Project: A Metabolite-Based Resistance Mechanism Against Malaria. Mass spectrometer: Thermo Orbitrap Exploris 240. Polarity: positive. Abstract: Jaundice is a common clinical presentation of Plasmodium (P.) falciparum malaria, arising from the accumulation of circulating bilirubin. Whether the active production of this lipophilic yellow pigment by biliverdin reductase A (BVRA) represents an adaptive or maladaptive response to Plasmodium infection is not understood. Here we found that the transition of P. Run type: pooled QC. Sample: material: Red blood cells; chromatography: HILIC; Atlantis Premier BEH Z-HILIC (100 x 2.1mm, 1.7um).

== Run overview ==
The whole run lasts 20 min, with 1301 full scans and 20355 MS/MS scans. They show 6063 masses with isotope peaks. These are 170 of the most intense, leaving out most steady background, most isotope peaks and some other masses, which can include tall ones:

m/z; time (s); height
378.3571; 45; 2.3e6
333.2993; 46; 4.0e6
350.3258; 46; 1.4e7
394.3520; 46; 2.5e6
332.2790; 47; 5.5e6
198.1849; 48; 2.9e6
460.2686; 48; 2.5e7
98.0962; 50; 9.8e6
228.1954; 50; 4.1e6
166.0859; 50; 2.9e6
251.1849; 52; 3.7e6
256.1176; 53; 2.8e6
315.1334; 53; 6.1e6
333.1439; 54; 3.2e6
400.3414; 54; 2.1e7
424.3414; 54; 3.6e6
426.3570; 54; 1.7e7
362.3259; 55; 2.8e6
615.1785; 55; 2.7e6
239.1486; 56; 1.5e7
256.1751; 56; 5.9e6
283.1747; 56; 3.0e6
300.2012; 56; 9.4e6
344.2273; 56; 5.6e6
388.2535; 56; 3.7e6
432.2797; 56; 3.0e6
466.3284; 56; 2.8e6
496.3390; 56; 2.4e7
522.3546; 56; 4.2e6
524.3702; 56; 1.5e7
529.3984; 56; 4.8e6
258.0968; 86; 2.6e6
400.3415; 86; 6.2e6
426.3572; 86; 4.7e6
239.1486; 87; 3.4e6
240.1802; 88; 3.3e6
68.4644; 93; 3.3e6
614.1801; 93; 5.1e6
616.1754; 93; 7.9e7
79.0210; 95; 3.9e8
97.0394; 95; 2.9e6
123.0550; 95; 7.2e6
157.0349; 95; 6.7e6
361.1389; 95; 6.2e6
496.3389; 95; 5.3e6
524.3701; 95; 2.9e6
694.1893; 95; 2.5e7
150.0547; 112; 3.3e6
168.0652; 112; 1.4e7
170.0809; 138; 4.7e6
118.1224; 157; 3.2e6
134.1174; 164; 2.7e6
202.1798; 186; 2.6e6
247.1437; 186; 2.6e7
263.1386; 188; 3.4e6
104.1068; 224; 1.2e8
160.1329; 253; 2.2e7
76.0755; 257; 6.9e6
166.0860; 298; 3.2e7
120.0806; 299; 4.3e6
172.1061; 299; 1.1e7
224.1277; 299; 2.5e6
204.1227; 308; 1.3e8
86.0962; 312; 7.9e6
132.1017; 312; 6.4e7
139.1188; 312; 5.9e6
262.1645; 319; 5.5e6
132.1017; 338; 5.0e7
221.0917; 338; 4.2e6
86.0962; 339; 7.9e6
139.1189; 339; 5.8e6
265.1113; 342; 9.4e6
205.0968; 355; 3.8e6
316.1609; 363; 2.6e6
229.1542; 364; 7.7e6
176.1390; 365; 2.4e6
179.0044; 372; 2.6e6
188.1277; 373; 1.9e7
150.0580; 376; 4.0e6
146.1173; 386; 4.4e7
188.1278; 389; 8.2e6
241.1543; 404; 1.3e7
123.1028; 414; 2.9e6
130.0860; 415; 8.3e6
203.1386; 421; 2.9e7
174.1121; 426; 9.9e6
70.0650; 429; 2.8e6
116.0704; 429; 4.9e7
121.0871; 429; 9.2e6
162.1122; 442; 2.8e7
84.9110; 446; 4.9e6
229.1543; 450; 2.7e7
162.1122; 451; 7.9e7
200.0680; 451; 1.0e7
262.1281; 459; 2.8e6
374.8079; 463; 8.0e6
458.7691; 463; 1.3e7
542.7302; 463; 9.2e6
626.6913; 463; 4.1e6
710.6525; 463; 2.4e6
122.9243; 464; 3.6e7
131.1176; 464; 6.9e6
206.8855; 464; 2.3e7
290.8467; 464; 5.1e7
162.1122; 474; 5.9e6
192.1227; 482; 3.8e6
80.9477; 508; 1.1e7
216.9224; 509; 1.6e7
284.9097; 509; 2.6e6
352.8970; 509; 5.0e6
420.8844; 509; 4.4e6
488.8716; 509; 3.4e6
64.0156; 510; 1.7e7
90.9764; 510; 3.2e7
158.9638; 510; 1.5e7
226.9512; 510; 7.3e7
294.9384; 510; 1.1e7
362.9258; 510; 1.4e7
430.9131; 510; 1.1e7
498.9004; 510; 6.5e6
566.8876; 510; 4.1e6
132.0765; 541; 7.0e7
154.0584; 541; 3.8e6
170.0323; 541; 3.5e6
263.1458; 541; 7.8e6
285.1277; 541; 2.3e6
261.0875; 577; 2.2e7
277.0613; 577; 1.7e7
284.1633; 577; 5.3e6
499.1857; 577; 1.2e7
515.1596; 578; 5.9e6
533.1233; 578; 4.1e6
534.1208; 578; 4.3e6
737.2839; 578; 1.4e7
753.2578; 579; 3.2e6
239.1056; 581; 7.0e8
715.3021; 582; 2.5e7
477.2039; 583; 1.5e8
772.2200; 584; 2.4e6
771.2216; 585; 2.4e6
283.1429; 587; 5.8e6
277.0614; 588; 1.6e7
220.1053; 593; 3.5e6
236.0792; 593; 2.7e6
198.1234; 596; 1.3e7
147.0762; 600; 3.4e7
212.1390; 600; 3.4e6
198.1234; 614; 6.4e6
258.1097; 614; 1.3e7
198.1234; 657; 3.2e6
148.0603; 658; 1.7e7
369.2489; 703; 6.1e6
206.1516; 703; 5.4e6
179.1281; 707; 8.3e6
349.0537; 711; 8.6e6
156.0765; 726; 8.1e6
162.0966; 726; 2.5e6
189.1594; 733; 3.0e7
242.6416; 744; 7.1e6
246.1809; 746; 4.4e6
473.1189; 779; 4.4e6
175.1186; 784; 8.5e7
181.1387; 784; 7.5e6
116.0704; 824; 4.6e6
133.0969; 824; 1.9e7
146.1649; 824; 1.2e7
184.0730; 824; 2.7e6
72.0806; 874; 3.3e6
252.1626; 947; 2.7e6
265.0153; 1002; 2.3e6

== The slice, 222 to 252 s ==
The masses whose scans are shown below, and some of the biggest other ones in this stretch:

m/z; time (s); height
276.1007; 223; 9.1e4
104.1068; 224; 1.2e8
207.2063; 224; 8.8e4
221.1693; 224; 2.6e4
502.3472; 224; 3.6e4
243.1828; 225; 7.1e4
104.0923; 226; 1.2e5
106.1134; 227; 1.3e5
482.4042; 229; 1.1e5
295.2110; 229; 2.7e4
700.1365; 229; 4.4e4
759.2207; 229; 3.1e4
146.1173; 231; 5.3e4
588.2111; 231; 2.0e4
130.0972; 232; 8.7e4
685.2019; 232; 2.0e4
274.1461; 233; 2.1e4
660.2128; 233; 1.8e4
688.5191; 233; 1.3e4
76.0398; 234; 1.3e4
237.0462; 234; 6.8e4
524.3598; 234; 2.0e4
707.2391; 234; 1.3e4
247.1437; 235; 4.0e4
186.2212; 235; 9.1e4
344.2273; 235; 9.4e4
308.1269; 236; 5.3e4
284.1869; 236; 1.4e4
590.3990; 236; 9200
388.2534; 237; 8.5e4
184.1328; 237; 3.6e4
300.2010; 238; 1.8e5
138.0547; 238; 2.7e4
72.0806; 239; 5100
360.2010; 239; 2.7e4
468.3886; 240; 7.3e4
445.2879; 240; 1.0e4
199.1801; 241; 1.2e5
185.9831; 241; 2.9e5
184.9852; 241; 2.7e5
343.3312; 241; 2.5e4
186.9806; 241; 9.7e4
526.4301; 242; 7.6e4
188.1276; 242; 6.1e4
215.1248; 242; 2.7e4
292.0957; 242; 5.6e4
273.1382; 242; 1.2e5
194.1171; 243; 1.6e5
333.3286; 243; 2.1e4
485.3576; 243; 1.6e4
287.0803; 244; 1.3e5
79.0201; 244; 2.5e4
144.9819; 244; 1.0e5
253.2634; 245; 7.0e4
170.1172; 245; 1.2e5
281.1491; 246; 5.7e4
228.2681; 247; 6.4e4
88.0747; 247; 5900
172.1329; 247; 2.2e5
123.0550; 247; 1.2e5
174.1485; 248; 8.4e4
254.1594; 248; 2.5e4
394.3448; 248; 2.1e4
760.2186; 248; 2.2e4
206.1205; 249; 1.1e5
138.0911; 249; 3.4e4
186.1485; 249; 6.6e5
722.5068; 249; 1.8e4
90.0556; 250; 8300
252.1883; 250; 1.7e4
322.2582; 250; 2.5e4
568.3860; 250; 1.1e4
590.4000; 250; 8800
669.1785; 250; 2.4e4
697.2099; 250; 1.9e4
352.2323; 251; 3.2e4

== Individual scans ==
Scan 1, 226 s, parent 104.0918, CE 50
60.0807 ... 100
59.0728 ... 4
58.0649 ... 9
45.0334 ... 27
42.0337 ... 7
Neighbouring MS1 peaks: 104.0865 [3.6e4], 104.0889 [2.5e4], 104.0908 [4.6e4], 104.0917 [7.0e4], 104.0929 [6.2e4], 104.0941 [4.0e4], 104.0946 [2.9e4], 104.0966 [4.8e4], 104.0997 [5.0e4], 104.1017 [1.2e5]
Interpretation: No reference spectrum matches. No confident formula. The spectrum may be mixed.

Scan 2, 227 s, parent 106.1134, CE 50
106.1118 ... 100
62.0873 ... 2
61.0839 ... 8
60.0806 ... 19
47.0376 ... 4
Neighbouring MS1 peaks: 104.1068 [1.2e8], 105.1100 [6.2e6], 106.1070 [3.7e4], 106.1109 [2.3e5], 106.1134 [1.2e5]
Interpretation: Best ion formula, uncertain: C5H14NO+. The selected precursor is its M+2 isotope peak. (p = 0.90)

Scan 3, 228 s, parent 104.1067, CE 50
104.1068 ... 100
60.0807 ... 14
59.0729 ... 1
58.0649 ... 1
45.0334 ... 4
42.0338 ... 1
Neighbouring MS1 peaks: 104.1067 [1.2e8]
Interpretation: Choline, C[N+](C)(C)CCO; C5H14NO, [M]+. No standard was run. (p = 0.94). Class: Organonitrogen compounds.
Structure candidates for C5H14NO [M]+, most likely first: Choline, C[N+](C)(C)CCO (0.94); something else (0.06)

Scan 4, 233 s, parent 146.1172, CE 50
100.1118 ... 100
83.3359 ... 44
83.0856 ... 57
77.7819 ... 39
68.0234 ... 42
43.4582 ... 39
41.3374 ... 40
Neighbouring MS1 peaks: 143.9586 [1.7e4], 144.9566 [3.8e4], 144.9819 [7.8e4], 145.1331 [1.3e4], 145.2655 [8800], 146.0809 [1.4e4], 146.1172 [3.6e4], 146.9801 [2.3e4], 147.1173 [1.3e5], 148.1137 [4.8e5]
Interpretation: Composition C7H16NO2+; not identified further. Much of the strong signal is not assigned to this ion.

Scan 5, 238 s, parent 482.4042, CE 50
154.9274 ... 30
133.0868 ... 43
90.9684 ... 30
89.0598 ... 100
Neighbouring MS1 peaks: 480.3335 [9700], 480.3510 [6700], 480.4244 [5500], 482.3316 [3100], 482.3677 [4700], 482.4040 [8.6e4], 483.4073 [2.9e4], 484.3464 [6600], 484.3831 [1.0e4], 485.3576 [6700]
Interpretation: Likely formula C25H52O7 ([M+NH4]+, ion C25H56NO7+). A better scan would help confirm this. (p = 0.83).
Structure candidates for C25H52O7 [M+NH4]+, most likely first: CCCCCCCCCCCCCOCCOCCOCCOCCOCCOCCO (0.23); CC(C)CCCCCCCCCCOCCOCCOCCOCCOCCOCCO (0.04); something else (0.73)

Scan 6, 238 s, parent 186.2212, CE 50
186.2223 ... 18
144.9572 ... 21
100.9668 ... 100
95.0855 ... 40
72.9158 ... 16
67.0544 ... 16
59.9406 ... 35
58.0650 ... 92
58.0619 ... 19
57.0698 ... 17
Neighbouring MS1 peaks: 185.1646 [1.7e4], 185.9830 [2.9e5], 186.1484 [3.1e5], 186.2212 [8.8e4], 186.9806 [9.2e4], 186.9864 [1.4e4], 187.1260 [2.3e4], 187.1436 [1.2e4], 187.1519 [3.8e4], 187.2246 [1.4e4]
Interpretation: Best ion formula, uncertain: C12H28N+. The spectrum may be mixed.

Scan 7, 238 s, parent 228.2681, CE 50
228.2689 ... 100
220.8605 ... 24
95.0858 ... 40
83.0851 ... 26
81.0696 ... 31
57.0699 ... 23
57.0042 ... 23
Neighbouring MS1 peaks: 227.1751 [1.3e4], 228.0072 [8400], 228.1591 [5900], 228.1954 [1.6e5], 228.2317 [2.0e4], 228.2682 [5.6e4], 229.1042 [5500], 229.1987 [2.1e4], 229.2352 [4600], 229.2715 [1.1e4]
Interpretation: Composition C15H34N+; not identified further. The spectrum may be mixed.

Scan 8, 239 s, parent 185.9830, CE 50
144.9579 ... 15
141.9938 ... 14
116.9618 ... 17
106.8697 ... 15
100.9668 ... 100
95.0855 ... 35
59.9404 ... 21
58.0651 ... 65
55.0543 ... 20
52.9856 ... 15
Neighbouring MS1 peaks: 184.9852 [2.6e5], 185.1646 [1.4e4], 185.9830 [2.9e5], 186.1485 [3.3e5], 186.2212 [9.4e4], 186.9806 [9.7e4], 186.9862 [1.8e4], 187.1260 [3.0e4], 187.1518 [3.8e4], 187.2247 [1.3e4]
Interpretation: Reads as inorganic or metal-containing ion. A better scan would help confirm this. (p = 0.78) The spectrum may be mixed.

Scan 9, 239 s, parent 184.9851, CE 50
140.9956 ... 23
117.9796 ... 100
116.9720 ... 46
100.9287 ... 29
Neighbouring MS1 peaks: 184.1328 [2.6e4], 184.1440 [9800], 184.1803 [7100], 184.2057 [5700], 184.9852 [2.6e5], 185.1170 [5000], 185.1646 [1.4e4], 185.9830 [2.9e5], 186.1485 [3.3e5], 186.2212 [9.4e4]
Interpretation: Reads as inorganic or metal-containing ion. (p = 0.65)

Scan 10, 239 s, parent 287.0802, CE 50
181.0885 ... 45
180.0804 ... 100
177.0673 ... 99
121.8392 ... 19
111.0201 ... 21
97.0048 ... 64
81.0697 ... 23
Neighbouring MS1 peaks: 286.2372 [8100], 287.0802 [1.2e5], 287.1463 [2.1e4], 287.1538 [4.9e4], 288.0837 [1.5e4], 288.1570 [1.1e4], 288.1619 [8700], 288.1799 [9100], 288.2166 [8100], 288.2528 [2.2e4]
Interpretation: Best ion formula, uncertain: C9H21O6P2+. (p = 0.70).
Structure candidates for C9H20O6P2 [M+H]+, most likely first: CCC1(COP(C)(=O)OC)COP(C)(=O)OC1 (0.38); something else (0.62)

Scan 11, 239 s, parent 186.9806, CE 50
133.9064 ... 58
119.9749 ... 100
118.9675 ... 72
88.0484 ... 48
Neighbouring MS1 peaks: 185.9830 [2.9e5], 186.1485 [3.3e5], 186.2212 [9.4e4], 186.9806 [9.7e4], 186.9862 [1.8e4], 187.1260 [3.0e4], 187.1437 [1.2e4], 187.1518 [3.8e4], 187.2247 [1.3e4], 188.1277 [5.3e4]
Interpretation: Reads as inorganic or metal-containing ion. (p = 0.65) The spectrum may be mixed.

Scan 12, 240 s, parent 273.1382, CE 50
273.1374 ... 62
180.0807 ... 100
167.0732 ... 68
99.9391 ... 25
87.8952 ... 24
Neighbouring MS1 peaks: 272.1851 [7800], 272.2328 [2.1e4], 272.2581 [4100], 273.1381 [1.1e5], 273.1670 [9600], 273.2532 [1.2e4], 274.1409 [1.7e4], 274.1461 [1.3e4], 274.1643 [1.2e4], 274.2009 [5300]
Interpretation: Best ion formula, uncertain: C19H17N2+. (p = 0.82).
Structure candidates for C19H16N2 [M+H]+, most likely first: N,N'-diphenylbenzenecarboximidamide, c1ccc(N=C(Nc2ccccc2)c2ccccc2)cc1 (0.28); N-(benzhydrylideneamino)aniline, c1ccc(NN=C(c2ccccc2)c2ccccc2)cc1 (0.03); something else (0.69)

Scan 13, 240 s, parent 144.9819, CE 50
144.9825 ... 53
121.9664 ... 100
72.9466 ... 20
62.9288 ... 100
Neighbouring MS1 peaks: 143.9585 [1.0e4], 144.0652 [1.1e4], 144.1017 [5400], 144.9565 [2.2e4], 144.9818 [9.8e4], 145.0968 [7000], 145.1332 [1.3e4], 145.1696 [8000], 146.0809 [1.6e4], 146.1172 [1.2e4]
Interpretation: Reads as inorganic or metal-containing ion. A better scan would help confirm this. (p = 0.78)

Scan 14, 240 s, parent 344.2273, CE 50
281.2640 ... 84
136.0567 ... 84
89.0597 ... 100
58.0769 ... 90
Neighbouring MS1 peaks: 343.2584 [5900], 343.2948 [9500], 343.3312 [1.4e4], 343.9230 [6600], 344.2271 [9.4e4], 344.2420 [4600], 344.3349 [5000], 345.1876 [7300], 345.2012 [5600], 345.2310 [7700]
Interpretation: Tentatively heptaethylene glycol, OCCOCCOCCOCCOCCOCCOCCO (C14H30O8, [M+NH4]+). (p = 0.68).
Structure candidates for C14H30O8 [M+NH4]+, most likely first: heptaethylene glycol, OCCOCCOCCOCCOCCOCCOCCO (0.68); something else (0.32)

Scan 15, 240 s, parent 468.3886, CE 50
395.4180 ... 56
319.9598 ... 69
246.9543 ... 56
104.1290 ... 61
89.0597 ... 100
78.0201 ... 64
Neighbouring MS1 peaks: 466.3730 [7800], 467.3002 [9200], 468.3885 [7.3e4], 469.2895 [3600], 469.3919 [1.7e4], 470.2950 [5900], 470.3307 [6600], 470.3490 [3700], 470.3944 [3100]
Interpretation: Best ion formula, uncertain: C24H54NO7+. A better scan would help confirm this. Much of the strong signal is not assigned to this ion.

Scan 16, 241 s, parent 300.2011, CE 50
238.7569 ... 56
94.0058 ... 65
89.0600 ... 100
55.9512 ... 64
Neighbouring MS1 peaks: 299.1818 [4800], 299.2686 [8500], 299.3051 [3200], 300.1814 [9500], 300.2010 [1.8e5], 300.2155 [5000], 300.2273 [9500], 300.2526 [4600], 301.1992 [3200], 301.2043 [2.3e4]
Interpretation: Composition C12H30NO7+; not identified further. A better scan would help confirm this.

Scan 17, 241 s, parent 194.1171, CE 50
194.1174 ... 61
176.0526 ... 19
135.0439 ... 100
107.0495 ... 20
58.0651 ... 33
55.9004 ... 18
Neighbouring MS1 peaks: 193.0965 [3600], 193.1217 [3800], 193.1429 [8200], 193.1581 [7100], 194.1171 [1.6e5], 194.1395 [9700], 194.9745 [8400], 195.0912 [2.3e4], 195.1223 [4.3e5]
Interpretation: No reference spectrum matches. No confident formula. Precursor loses C3H9N to 135.0439.

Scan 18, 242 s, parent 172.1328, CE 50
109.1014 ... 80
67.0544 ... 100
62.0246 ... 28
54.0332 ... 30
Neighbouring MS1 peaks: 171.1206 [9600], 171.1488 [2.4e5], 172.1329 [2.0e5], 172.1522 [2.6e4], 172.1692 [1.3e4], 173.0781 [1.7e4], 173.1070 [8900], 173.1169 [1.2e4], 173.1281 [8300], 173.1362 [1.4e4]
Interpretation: Likely formula C9H17NO2 ([M+H]+, ion C9H18NO2+). (p = 0.80).
Structure candidates for C9H17NO2 [M+H]+, most likely first: 1-Amino-4-ethylcyclohexanecarboxylic acid, CCC1CCC(N)(C(=O)O)CC1 (0.29); something else (0.71)

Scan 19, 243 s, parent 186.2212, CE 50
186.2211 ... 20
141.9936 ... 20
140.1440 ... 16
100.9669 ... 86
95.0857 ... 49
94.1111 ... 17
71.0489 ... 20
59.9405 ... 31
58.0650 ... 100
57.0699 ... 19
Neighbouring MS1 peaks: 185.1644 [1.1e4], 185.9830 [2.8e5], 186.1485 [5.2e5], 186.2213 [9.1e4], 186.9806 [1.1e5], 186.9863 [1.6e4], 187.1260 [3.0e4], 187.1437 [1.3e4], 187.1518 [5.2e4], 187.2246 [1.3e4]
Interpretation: Composition C12H28N+; not identified further. A better scan would help confirm this. The spectrum may be mixed.

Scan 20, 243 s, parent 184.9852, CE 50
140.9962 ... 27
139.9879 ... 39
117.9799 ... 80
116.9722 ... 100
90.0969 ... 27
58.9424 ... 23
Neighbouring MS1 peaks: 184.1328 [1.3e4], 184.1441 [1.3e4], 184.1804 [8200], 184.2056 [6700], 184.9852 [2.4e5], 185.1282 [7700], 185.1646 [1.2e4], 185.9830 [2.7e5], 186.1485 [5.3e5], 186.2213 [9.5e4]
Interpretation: Reads as inorganic or metal-containing ion. (p = 0.80)

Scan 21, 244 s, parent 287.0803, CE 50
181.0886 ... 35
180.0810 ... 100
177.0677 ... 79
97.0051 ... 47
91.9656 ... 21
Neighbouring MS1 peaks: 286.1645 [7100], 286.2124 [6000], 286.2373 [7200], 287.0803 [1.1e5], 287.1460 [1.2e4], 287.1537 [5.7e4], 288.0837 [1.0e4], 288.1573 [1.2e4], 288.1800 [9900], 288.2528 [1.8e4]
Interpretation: Best ion formula, uncertain: C9H21O6P2+. A better scan would help confirm this. (p = 0.81)

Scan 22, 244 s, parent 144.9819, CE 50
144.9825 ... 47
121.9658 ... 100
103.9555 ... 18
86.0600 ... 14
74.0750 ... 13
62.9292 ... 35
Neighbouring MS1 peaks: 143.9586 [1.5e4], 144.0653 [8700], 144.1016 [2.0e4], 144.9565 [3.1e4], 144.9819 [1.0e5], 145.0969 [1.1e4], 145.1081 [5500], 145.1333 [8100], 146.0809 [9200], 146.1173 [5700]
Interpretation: Reads as inorganic or metal-containing ion. (p = 0.65)

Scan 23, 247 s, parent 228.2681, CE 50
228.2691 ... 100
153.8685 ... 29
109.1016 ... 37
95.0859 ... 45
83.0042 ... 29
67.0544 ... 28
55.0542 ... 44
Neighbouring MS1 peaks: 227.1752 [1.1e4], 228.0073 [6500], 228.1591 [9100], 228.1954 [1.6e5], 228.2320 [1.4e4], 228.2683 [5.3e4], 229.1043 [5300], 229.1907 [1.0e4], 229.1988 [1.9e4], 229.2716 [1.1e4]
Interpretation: Best ion formula, uncertain: C15H34N+. The spectrum may be mixed.

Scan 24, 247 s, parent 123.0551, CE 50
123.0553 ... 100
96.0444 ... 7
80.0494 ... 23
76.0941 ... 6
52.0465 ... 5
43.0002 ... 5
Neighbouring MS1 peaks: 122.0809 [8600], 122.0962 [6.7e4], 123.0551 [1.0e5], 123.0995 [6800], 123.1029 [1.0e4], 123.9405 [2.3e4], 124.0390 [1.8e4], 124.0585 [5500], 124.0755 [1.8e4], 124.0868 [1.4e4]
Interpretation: Tentatively Isonicotinamide, NC(=O)c1ccncc1 or a related isomer (C6H6N2O, [M+H]+). (p = 0.53)

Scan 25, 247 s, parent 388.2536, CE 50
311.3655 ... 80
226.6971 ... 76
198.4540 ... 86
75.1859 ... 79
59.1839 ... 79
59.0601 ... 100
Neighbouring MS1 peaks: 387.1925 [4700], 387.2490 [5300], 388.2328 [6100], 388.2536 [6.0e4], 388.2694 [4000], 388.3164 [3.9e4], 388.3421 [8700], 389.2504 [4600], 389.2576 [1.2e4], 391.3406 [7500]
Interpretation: Best ion formula, uncertain: C16H38NO9+. A better scan would help confirm this. Much of the strong signal is not assigned to this ion.

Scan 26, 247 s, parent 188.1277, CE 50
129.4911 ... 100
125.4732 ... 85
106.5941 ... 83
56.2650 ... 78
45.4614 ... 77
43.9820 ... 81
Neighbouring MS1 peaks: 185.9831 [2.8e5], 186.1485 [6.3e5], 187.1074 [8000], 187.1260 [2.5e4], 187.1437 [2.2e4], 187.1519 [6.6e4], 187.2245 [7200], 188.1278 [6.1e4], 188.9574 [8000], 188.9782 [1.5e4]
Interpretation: Best ion formula, uncertain: C9H18NO3+. Another ion of the same compound would help confirm this. Much of the strong signal is not assigned to this ion.

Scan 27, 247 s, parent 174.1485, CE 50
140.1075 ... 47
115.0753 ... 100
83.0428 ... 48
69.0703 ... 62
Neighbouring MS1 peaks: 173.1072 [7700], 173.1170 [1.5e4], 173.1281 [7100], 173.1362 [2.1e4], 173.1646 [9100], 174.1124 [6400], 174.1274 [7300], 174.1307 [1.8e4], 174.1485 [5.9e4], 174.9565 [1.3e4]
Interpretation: Composition C9H20NO2+; not identified further. (p = 1.00)

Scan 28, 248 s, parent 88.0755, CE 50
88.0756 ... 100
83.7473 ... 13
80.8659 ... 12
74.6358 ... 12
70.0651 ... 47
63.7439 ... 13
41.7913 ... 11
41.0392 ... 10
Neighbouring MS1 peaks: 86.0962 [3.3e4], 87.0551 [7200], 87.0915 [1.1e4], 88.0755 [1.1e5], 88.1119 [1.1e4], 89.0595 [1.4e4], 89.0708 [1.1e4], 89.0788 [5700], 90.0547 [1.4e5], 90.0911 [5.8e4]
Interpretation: Composition C4H10NO+; not identified further. A better scan would help confirm this.

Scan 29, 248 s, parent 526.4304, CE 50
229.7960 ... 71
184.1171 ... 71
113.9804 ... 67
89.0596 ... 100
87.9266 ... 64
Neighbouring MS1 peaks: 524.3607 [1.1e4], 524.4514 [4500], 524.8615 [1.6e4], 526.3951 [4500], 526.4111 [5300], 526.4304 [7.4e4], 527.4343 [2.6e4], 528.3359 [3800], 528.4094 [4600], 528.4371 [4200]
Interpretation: Best ion formula, uncertain: C27H60NO8+. A better scan would help confirm this. Much of the strong signal is not assigned to this ion.

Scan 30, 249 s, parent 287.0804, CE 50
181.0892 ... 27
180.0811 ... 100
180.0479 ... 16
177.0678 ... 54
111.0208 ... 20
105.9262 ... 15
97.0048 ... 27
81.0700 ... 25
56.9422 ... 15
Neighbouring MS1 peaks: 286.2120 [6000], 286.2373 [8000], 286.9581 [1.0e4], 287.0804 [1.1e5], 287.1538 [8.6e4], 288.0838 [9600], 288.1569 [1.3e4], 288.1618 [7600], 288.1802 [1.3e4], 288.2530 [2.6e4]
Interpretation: Best ion formula, uncertain: C9H21O6P2+. A better scan would help confirm this.

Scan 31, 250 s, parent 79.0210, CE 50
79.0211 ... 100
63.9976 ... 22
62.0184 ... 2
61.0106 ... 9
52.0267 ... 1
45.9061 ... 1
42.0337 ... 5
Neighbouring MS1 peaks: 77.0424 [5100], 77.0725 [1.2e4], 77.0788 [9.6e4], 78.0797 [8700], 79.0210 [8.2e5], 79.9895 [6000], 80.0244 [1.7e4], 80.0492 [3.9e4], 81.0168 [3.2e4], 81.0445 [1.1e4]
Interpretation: Likely Dimethyl sulfoxide, C[S+](C)[O-] (C2H6OS, [M+H]+). (p = 0.89).
Structure candidates for C2H6OS [M+H]+, most likely first: Dimethyl sulfoxide, C[S+](C)[O-] (0.89); something else (0.11)

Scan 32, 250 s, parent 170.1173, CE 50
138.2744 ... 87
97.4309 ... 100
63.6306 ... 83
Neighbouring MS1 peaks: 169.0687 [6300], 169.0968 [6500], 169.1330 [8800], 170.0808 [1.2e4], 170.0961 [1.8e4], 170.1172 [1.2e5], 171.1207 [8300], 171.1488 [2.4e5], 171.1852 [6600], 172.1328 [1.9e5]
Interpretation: Composition C9H16NO2+; not identified further. A better scan would help confirm this. Much of the strong signal is not assigned to this ion.

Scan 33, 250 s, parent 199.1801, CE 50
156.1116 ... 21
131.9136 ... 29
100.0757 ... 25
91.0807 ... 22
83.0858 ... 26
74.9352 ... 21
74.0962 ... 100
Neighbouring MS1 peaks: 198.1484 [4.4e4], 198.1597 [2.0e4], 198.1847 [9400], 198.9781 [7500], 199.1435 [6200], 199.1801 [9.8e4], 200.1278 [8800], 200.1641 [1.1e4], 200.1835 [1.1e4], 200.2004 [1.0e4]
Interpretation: Likely formula C11H22N2O ([M+H]+, ion C11H23N2O+). (p = 0.89). Class: Organic carbonic acids and derivatives.
Structure candidates for C11H22N2O [M+H]+, most likely first: 3-cyclohexyl-1,1-diethylurea, CCN(CC)C(=O)NC1CCCCC1 (0.20); something else (0.80)

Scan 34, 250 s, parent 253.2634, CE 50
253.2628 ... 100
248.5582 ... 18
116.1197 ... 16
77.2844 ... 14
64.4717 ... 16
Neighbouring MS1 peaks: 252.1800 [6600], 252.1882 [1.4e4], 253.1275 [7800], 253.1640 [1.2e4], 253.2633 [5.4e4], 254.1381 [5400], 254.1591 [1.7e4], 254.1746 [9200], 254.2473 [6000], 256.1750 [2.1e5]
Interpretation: Best ion formula, uncertain: C16H33N2+. A better scan would help confirm this.

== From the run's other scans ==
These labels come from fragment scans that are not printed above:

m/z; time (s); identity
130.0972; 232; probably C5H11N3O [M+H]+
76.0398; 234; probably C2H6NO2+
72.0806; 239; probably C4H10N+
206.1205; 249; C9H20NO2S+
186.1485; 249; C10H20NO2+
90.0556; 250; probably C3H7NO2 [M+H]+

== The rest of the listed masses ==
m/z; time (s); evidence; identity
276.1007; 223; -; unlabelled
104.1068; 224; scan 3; Choline, C5H14NO [M]+
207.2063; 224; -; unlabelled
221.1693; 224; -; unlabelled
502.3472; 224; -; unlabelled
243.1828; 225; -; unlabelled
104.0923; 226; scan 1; unlabelled
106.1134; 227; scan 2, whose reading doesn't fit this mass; unlabelled
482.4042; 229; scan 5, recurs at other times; probably C25H52O7 [M+NH4]+ (perhaps background, or a peak's tail)
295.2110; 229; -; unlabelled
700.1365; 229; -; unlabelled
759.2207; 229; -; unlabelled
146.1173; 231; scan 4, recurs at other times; probably C7H16NO2+ (the spectrum may be mixed) (perhaps background, or a peak's tail)
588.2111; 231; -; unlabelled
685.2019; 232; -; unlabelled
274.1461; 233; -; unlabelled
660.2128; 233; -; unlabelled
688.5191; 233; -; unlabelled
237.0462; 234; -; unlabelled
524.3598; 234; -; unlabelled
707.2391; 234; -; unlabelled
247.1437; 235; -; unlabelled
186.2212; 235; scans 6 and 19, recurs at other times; tentatively C12H28N+ (the spectrum may be mixed) (perhaps background, or a peak's tail)
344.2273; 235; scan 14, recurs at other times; tentatively heptaethylene glycol, C14H30O8 [M+NH4]+, usually a lab contaminant (perhaps background, or a peak's tail)
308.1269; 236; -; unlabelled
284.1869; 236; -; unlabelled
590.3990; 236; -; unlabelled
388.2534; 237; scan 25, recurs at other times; tentatively C16H38NO9+ (the spectrum may be mixed) (perhaps background, or a peak's tail)
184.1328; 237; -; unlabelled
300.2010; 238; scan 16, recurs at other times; probably C12H30NO7+ (perhaps background, or a peak's tail)
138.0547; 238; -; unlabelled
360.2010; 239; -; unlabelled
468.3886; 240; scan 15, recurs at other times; tentatively C24H54NO7+ (the spectrum may be mixed) (perhaps background, or a peak's tail)
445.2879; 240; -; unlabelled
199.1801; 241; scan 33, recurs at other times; probably C11H22N2O [M+H]+ (perhaps background, or a peak's tail)
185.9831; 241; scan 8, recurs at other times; probably an inorganic or metal-containing ion (perhaps background, or a peak's tail)
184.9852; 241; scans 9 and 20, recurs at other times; probably an inorganic or metal-containing ion (perhaps background, or a peak's tail)
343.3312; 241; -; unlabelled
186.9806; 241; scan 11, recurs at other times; probably an inorganic or metal-containing ion (perhaps background, or a peak's tail)
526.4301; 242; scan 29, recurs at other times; tentatively C27H60NO8+ (the spectrum may be mixed) (perhaps background, or a peak's tail)
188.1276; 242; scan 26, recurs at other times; tentatively C9H18NO3+ (the spectrum may be mixed) (perhaps background, or a peak's tail)
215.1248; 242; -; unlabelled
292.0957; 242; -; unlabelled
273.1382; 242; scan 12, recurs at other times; tentatively C19H17N2+ (perhaps background, or a peak's tail)
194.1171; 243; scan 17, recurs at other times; unlabelled (perhaps background, or a peak's tail)
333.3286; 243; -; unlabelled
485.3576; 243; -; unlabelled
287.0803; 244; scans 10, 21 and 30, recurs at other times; tentatively C9H21O6P2+ (perhaps background, or a peak's tail)
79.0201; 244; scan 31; likely Dimethyl sulfoxide, C2H6OS [M+H]+, usually a lab contaminant
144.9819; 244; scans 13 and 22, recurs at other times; probably an inorganic or metal-containing ion (perhaps background, or a peak's tail)
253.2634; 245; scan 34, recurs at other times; tentatively C16H33N2+ (perhaps background, or a peak's tail)
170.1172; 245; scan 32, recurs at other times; probably C9H16NO2+ (the spectrum may be mixed) (perhaps background, or a peak's tail)
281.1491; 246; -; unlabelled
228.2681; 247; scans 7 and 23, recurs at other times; probably C15H34N+ (the spectrum may be mixed) (perhaps background, or a peak's tail)
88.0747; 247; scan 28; probably C4H10NO+
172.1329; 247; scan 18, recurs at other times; probably C9H17NO2 [M+H]+ (perhaps background, or a peak's tail)
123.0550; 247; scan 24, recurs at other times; tentatively Isonicotinamide or an isomer, C6H6N2O [M+H]+ (perhaps background, or a peak's tail)
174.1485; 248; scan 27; C9H20NO2+
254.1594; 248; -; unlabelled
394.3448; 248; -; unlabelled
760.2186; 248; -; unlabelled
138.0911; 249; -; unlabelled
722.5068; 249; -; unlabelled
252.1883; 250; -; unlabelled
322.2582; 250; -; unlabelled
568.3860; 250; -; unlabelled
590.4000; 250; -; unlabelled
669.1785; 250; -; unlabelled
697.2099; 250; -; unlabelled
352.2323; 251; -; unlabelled